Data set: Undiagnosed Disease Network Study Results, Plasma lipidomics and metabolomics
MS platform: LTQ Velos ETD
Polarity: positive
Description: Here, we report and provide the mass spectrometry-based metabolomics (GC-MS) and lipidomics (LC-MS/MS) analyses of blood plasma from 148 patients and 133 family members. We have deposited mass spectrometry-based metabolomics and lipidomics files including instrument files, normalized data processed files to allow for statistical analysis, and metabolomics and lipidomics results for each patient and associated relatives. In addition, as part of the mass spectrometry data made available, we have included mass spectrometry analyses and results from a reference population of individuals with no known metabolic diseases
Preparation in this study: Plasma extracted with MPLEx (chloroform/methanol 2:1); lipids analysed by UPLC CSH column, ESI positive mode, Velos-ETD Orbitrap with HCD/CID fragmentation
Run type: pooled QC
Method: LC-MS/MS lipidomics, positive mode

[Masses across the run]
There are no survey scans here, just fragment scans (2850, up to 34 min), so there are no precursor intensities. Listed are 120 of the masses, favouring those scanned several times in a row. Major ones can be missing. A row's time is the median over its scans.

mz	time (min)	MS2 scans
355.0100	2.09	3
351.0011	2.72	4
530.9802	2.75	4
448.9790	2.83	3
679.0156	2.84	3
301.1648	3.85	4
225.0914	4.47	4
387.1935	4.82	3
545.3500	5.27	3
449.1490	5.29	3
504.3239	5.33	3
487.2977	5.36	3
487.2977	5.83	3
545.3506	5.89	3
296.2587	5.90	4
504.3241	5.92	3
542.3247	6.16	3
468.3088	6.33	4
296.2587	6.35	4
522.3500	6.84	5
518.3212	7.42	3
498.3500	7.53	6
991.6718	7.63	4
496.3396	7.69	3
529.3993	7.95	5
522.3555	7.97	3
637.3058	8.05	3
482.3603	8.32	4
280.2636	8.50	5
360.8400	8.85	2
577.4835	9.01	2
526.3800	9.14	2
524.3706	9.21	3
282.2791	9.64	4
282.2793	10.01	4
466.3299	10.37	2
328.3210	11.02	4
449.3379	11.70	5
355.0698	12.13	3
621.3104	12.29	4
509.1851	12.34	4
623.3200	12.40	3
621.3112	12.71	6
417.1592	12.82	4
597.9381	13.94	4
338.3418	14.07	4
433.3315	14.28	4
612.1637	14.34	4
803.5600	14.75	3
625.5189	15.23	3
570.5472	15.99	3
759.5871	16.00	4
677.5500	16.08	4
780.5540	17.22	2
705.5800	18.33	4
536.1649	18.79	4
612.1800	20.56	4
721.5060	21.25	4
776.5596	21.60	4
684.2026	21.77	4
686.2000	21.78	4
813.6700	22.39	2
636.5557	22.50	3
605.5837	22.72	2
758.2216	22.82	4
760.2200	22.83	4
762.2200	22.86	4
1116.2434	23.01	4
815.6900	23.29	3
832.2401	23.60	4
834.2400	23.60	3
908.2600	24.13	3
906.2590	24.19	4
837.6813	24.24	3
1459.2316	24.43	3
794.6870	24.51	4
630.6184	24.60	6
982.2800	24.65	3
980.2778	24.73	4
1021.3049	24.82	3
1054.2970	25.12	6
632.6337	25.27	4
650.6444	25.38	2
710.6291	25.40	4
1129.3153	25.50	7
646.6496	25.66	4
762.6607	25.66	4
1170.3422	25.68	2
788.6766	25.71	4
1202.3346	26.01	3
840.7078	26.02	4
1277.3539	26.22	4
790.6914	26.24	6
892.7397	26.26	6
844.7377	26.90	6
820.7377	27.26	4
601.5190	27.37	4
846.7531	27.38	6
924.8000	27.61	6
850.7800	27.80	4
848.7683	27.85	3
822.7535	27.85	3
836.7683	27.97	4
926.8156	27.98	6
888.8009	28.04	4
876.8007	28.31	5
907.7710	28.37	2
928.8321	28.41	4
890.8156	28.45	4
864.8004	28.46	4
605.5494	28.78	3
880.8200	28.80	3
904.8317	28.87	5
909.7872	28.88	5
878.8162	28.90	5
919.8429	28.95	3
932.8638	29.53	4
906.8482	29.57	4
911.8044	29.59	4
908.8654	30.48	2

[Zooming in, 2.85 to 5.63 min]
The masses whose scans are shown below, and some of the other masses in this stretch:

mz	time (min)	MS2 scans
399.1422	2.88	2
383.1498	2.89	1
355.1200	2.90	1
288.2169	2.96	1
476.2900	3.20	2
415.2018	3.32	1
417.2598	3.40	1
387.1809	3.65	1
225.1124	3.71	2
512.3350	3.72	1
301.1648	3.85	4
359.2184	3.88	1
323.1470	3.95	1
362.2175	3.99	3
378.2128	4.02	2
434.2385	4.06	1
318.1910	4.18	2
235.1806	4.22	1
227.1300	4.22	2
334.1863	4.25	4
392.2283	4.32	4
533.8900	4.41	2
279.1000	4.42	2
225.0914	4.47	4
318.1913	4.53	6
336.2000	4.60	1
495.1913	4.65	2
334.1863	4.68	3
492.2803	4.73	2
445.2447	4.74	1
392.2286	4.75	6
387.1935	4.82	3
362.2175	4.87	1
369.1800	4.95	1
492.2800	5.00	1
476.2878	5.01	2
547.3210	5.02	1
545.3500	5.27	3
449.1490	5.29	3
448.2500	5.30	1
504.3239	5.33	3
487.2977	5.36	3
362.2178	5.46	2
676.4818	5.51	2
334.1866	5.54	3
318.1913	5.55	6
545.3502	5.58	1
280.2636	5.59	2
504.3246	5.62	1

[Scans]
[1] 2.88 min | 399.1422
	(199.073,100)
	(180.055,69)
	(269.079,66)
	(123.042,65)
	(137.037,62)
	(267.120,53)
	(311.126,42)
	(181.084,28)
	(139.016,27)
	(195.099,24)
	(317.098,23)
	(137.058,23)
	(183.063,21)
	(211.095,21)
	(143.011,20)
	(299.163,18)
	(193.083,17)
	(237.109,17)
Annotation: Candidate ion formulas, none certain: C20H24NaO7+, score 0.08. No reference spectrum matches.

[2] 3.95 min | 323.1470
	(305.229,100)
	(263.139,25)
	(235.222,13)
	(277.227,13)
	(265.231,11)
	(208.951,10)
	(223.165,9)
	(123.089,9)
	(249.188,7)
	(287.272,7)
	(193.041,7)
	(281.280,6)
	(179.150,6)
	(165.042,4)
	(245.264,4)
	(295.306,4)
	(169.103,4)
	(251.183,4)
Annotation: Composition C15H24NaO6+; not identified further. This ion alone may not settle the call.

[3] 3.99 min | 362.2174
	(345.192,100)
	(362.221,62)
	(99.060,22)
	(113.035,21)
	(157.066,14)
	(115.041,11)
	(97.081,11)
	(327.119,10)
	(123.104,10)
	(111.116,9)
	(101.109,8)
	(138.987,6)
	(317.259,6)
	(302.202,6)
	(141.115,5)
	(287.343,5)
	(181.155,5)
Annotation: Mass differences fit NH3 to 345.192. Small ions: 113.035 C4H5N2O2+. Candidate ion formulas, none certain: C17H32NO7+, score 0.48. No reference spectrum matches.

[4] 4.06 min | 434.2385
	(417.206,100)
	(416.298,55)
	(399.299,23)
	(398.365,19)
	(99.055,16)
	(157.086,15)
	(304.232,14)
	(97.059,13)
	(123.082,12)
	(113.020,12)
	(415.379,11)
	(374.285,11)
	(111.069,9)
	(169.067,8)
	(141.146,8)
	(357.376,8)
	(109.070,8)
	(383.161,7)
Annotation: Tentative composition C20H36NO9+. A better scan would help confirm this.

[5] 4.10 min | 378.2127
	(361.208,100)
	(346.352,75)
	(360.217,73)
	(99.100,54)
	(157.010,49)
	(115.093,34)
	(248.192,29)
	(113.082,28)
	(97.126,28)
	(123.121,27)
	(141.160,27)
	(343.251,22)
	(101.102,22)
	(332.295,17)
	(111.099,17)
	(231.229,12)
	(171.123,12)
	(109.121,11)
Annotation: Small ions: 171.123 C7H15N4O+, 113.082 C4H9N4+. No confident formula. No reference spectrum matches.

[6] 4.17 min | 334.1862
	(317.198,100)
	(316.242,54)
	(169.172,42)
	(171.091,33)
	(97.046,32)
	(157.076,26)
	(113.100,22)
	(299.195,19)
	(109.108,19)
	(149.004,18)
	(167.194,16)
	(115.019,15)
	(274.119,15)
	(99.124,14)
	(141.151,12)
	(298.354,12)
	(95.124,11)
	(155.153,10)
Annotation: Composition C15H28NO7+; not identified further. A better scan would help confirm this.

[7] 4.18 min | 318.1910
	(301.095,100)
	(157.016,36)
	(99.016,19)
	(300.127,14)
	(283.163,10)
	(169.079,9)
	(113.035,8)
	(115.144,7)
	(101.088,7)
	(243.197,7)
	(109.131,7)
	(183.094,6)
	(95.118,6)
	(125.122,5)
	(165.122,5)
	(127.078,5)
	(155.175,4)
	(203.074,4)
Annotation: Composition C15H28NO6+; not identified further. A better scan would help confirm this. Much of the strong signal is not assigned to this ion.

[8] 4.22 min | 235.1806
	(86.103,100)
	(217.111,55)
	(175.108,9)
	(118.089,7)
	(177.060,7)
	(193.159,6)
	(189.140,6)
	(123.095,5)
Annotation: Tentative composition C14H23N2O+. A better scan would help confirm this.

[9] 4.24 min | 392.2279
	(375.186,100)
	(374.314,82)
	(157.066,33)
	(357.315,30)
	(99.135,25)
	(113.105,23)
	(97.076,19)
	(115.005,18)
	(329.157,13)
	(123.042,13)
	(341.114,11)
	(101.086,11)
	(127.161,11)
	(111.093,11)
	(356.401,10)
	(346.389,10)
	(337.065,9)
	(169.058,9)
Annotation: Tentative composition C18H34NO8+. A better scan would help confirm this.

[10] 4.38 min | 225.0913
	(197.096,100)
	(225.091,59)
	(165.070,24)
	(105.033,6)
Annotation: Tentatively methyl 2-hydroxy-2,2-diphenylacetate, COC(=O)C(O)(c1ccccc1)c1ccccc1 (C15H14O3, [M+H-H2O]+). (p = 0.69).
Peaks:
105.033 C7H5O+ (loss of C8H8O)
165.070 C13H9+ (loss of C2H4O2)
197.096 C14H13O+ (loss of CO)
225.091 C15H13O2+ precursor
Candidates for C15H14O3 [M+H-H2O]+, with the chance of each:
methyl 2-hydroxy-2,2-diphenylacetate, COC(=O)C(O)(c1ccccc1)c1ccccc1, p=0.69
other, p=0.31

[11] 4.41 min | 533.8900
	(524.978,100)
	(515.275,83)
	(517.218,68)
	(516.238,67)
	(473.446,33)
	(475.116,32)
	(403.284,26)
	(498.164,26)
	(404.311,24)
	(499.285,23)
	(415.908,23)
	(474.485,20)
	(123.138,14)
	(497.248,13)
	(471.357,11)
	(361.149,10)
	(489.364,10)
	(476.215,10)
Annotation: Reads as inorganic or metal-containing ion. A better scan would help confirm this. (p = 0.78)

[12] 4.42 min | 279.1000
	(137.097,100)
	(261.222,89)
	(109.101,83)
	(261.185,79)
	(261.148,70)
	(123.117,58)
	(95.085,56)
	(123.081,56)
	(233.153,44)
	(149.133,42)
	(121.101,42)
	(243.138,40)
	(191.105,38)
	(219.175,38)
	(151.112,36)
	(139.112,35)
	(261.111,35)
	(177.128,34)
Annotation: Small ions: 151.112 C10H15O+, 139.112 C9H15O+, 137.097 C9H13O+, 123.117 C9H15+, 123.081 C8H11O+, 121.101 C9H13+, 109.101 C8H13+, 95.085 C7H11+. No confident formula. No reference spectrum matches.

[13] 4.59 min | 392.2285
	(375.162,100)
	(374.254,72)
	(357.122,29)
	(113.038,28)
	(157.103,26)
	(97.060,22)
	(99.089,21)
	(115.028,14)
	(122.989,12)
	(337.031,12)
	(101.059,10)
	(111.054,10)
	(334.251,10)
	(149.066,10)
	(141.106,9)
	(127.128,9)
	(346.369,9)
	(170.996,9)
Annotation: Tentative composition C18H34NO8+. A better scan would help confirm this.

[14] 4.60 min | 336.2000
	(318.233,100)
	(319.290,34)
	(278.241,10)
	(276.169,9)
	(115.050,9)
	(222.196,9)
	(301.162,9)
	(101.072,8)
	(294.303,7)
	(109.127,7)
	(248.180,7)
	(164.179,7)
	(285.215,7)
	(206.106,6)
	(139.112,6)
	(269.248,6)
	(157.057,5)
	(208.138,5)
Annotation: Small ions: 139.112 C9H15O+, 115.050 C4H7N2O2+. No confident formula. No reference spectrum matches.

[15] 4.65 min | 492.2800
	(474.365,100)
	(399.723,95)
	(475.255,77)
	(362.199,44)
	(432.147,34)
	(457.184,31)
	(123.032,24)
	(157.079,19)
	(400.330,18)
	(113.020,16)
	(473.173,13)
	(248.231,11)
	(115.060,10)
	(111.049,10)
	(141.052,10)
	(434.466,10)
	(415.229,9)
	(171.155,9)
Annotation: Composition C23H42NO10+; not identified further. A better scan would help confirm this.

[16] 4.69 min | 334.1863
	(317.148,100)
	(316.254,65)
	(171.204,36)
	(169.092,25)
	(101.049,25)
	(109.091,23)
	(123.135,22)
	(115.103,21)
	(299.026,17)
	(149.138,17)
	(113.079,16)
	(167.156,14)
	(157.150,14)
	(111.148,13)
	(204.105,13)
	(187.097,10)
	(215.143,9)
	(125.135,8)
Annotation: Tentative composition C15H28NO7+. A better scan would help confirm this.

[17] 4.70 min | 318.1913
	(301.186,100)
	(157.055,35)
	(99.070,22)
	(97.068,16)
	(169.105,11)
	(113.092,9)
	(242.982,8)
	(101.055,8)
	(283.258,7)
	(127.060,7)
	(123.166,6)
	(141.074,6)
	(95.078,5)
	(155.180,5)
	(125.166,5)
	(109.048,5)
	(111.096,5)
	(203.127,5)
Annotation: Composition C15H28NO6+; not identified further. A better scan would help confirm this.

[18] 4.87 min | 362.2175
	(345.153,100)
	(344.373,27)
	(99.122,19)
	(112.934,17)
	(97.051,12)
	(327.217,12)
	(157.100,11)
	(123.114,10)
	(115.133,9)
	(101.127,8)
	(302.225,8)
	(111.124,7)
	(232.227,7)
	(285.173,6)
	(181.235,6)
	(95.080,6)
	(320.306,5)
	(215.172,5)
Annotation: Composition C17H32NO7+; not identified further. A better scan would help confirm this. Much of the strong signal is not assigned to this ion.

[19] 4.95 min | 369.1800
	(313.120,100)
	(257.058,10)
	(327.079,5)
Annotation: Tentative composition C21H25N2O4+. A better scan would help confirm this.

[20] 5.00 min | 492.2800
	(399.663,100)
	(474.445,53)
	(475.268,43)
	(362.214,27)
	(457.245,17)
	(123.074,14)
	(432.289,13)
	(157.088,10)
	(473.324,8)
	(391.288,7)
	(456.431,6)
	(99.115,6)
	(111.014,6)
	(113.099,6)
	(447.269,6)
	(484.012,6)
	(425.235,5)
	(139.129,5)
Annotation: Composition C23H42NO10+; not identified further. A better scan would help confirm this.

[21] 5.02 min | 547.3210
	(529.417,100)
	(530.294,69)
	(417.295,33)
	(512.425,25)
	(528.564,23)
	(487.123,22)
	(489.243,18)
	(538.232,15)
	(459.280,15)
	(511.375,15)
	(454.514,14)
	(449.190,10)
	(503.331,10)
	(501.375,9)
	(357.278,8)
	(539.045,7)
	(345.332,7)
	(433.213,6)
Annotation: Mass differences fit NH3 to 530.294, CO2 to 503.331. No confident formula. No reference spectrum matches.

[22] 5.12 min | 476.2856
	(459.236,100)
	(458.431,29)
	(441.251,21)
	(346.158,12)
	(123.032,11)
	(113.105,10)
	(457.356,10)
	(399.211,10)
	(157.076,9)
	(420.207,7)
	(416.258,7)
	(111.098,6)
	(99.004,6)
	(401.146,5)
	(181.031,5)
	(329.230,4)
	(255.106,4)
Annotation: Tentative composition C23H42NO9+. A better scan would help confirm this.

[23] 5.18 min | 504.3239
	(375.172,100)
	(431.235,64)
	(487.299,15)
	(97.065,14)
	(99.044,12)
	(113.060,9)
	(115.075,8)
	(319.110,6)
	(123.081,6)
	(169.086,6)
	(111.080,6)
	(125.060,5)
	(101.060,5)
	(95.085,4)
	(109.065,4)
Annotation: Tentative composition C29H47NO4P+. (p = 0.59).
Peaks:
95.085 C7H11+
97.065 C6H9O+
109.065 C7H9O+
111.080 C7H11O+
123.081 C8H11O+
319.110 C17H20O4P+ (loss of C12H27N)
375.172 C21H28O4P+ (loss of C8H19N)
431.235 C25H36O4P+ (loss of C4H11N)
487.299 C29H44O4P+ (loss of NH3)
Candidates for C29H43O4P [M+NH4]+, with the chance of each:
CC(C)(C)c1cc2c(c(C(C)(C)C)c1)OP(=O)(O)Oc1c(cc(C(C)(C)C)cc1C(C)(C)C)C2, p=0.47
other, p=0.53

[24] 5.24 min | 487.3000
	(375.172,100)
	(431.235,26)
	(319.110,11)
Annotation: Tentatively CC(C)(C)c1cc2c(c(C(C)(C)C)c1)OP(=O)(O)Oc1c(cc(C(C)(C)C)cc1C(C)(C)C)C2 (C29H43O4P, [M+H]+). (p = 0.52). Class: Organic phosphoric acids and derivatives.
Peaks:
319.110 C17H20O4P+ (loss of C12H24)
375.172 C21H28O4P+ (loss of C8H16)
431.235 C25H36O4P+ (loss of C4H8)
Candidates for C29H43O4P [M+H]+, with the chance of each:
CC(C)(C)c1cc2c(c(C(C)(C)C)c1)OP(=O)(O)Oc1c(cc(C(C)(C)C)cc1C(C)(C)C)C2, p=0.52
CC(C)(C)c1ccc2c(C(C)(C)C)c1Cc1c(C(C)(C)C)ccc(c1C(C)(C)C)OP(=O)(O)O2, p=0.04
COP1(=O)Oc2c(cc(C(C)(C)C)cc2C(C)(C)C)-c2cc(C(C)(C)C)cc(C(C)(C)C)c2O1, p=0.04
CC(C)(C)c1cc2c(c(C(C)(C)C)c1)Cc1c(cc(C(C)(C)C)cc1C(C)(C)C)OP(=O)(O)O2, p=0.04
other, p=0.36

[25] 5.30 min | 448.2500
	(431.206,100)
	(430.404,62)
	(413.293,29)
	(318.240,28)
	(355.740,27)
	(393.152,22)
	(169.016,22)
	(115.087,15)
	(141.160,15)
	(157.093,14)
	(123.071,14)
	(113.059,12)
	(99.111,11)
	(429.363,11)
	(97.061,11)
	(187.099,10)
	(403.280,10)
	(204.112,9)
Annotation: Small ions: 115.087 C5H11N2O+. No confident formula. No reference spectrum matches.

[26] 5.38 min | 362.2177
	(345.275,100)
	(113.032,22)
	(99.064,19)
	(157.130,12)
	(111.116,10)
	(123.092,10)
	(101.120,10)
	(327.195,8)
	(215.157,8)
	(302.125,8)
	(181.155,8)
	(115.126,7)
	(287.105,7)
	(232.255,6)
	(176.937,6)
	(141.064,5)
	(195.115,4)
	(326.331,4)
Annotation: Composition C17H32NO7+; not identified further. A better scan would help confirm this.

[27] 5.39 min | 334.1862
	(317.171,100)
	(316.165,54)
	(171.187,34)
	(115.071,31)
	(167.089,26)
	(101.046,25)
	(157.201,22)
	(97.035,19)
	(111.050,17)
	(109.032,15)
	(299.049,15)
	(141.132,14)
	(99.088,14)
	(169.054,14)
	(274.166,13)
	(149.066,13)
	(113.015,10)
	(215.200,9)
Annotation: Composition C15H28NO7+; not identified further. A better scan would help confirm this.

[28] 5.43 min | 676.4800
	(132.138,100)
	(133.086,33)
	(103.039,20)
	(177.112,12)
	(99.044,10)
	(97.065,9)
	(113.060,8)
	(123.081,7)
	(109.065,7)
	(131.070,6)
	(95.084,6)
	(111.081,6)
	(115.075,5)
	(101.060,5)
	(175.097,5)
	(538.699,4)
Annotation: Small ions: 133.086 C6H13O3+, 132.138 C7H18NO+, 131.070 C6H11O3+, 123.081 C8H11O+, 113.060 C6H9O2+, 111.081 C7H11O+, 109.065 C7H9O+, 103.039 C4H7O3+, 99.044 C5H7O2+, 97.065 C6H9O+. Possible markers: 133.086 (polyethylene glycol unit). Candidate ion formulas, none certain: C39H66NO8+, score 0.19. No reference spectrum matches.

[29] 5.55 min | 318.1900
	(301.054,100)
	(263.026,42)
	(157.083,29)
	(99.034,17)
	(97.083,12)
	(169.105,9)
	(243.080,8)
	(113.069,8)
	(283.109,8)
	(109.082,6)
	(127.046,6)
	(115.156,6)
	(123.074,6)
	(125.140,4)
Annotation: Composition C15H28NO6+; not identified further. A better scan would help confirm this. Much of the strong signal is not assigned to this ion.

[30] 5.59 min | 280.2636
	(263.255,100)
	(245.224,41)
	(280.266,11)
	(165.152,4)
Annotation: Composition C18H34NO+; not identified further. A better scan would help confirm this. Much of the strong signal is not assigned to this ion.

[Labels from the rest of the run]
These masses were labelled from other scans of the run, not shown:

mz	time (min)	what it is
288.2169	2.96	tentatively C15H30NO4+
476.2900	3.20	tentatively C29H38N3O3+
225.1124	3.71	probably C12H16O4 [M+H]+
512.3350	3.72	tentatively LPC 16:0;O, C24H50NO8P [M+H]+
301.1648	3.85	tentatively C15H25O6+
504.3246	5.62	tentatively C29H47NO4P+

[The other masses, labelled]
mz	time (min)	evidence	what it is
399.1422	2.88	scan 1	unknown
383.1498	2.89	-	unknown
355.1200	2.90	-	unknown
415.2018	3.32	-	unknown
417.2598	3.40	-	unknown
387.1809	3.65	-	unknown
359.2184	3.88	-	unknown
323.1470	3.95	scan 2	probably C15H24NaO6+
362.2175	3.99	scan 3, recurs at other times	unknown (perhaps background, or a peak's tail)
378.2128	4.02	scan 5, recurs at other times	unknown (perhaps background, or a peak's tail)
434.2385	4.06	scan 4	tentatively C20H36NO9+
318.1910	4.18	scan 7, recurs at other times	probably C15H28NO6+ (the spectrum may be mixed) (perhaps background, or a peak's tail)
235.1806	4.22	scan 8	tentatively C14H23N2O+
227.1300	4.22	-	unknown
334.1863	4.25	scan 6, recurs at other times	probably C15H28NO7+ (perhaps background, or a peak's tail)
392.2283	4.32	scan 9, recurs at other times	tentatively C18H34NO8+ (perhaps background, or a peak's tail)
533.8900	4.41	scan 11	probably an inorganic or metal-containing ion
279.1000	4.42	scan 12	unknown
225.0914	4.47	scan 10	tentatively methyl 2-hydroxy-2,2-diphenylacetate, C15H14O3 [M+H-H2O]+
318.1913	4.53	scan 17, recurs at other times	probably C15H28NO6+ (perhaps background, or a peak's tail)
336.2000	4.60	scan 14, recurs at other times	unknown (perhaps background, or a peak's tail)
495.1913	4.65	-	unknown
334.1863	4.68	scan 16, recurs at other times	tentatively C15H28NO7+ (perhaps background, or a peak's tail)
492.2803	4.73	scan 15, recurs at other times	probably C23H42NO10+ (perhaps background, or a peak's tail)
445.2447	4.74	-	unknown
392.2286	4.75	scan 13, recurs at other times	tentatively C18H34NO8+ (perhaps background, or a peak's tail)
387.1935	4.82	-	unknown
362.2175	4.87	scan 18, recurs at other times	probably C17H32NO7+ (the spectrum may be mixed) (perhaps background, or a peak's tail)
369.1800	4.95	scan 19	tentatively C21H25N2O4+
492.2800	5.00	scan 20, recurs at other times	probably C23H42NO10+ (perhaps background, or a peak's tail)
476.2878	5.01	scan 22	tentatively C23H42NO9+
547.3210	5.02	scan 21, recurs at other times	unknown (perhaps background, or a peak's tail)
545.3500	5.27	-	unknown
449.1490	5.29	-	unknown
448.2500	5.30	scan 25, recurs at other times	unknown (perhaps background, or a peak's tail)
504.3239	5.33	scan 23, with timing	probably [M+NH4]+ of the molecule that gives 487.2977 (C29H43O4P), usually a lab contaminant
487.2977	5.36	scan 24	tentatively CC(C)(C)c1cc2c(c(C(C)(C)C)c1)OP(=O)(O)Oc1c(cc(C(C)(C)C)cc1C(C)(C)C)C2, C29H43O4P [M+H]+, usually a lab contaminant
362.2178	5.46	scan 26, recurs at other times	probably C17H32NO7+ (perhaps background, or a peak's tail)
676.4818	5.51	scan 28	unknown
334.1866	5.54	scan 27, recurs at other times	probably C15H28NO7+ (perhaps background, or a peak's tail)
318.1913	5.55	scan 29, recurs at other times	probably C15H28NO6+ (the spectrum may be mixed) (perhaps background, or a peak's tail)
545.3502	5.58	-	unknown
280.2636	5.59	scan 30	probably C18H34NO+ (the spectrum may be mixed)

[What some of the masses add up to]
- At 5.36 min, 2 masses probably come from one molecule, tentatively CC(C)(C)c1cc2c(c(C(C)(C)C)c1)OP(=O)(O)Oc1c(cc(C(C)(C)C)cc1C(C)(C)C)C2 (C29H43O4P), usually a lab contaminant: 487.2977 [M+H]+ and 504.3239 [M+NH4]+.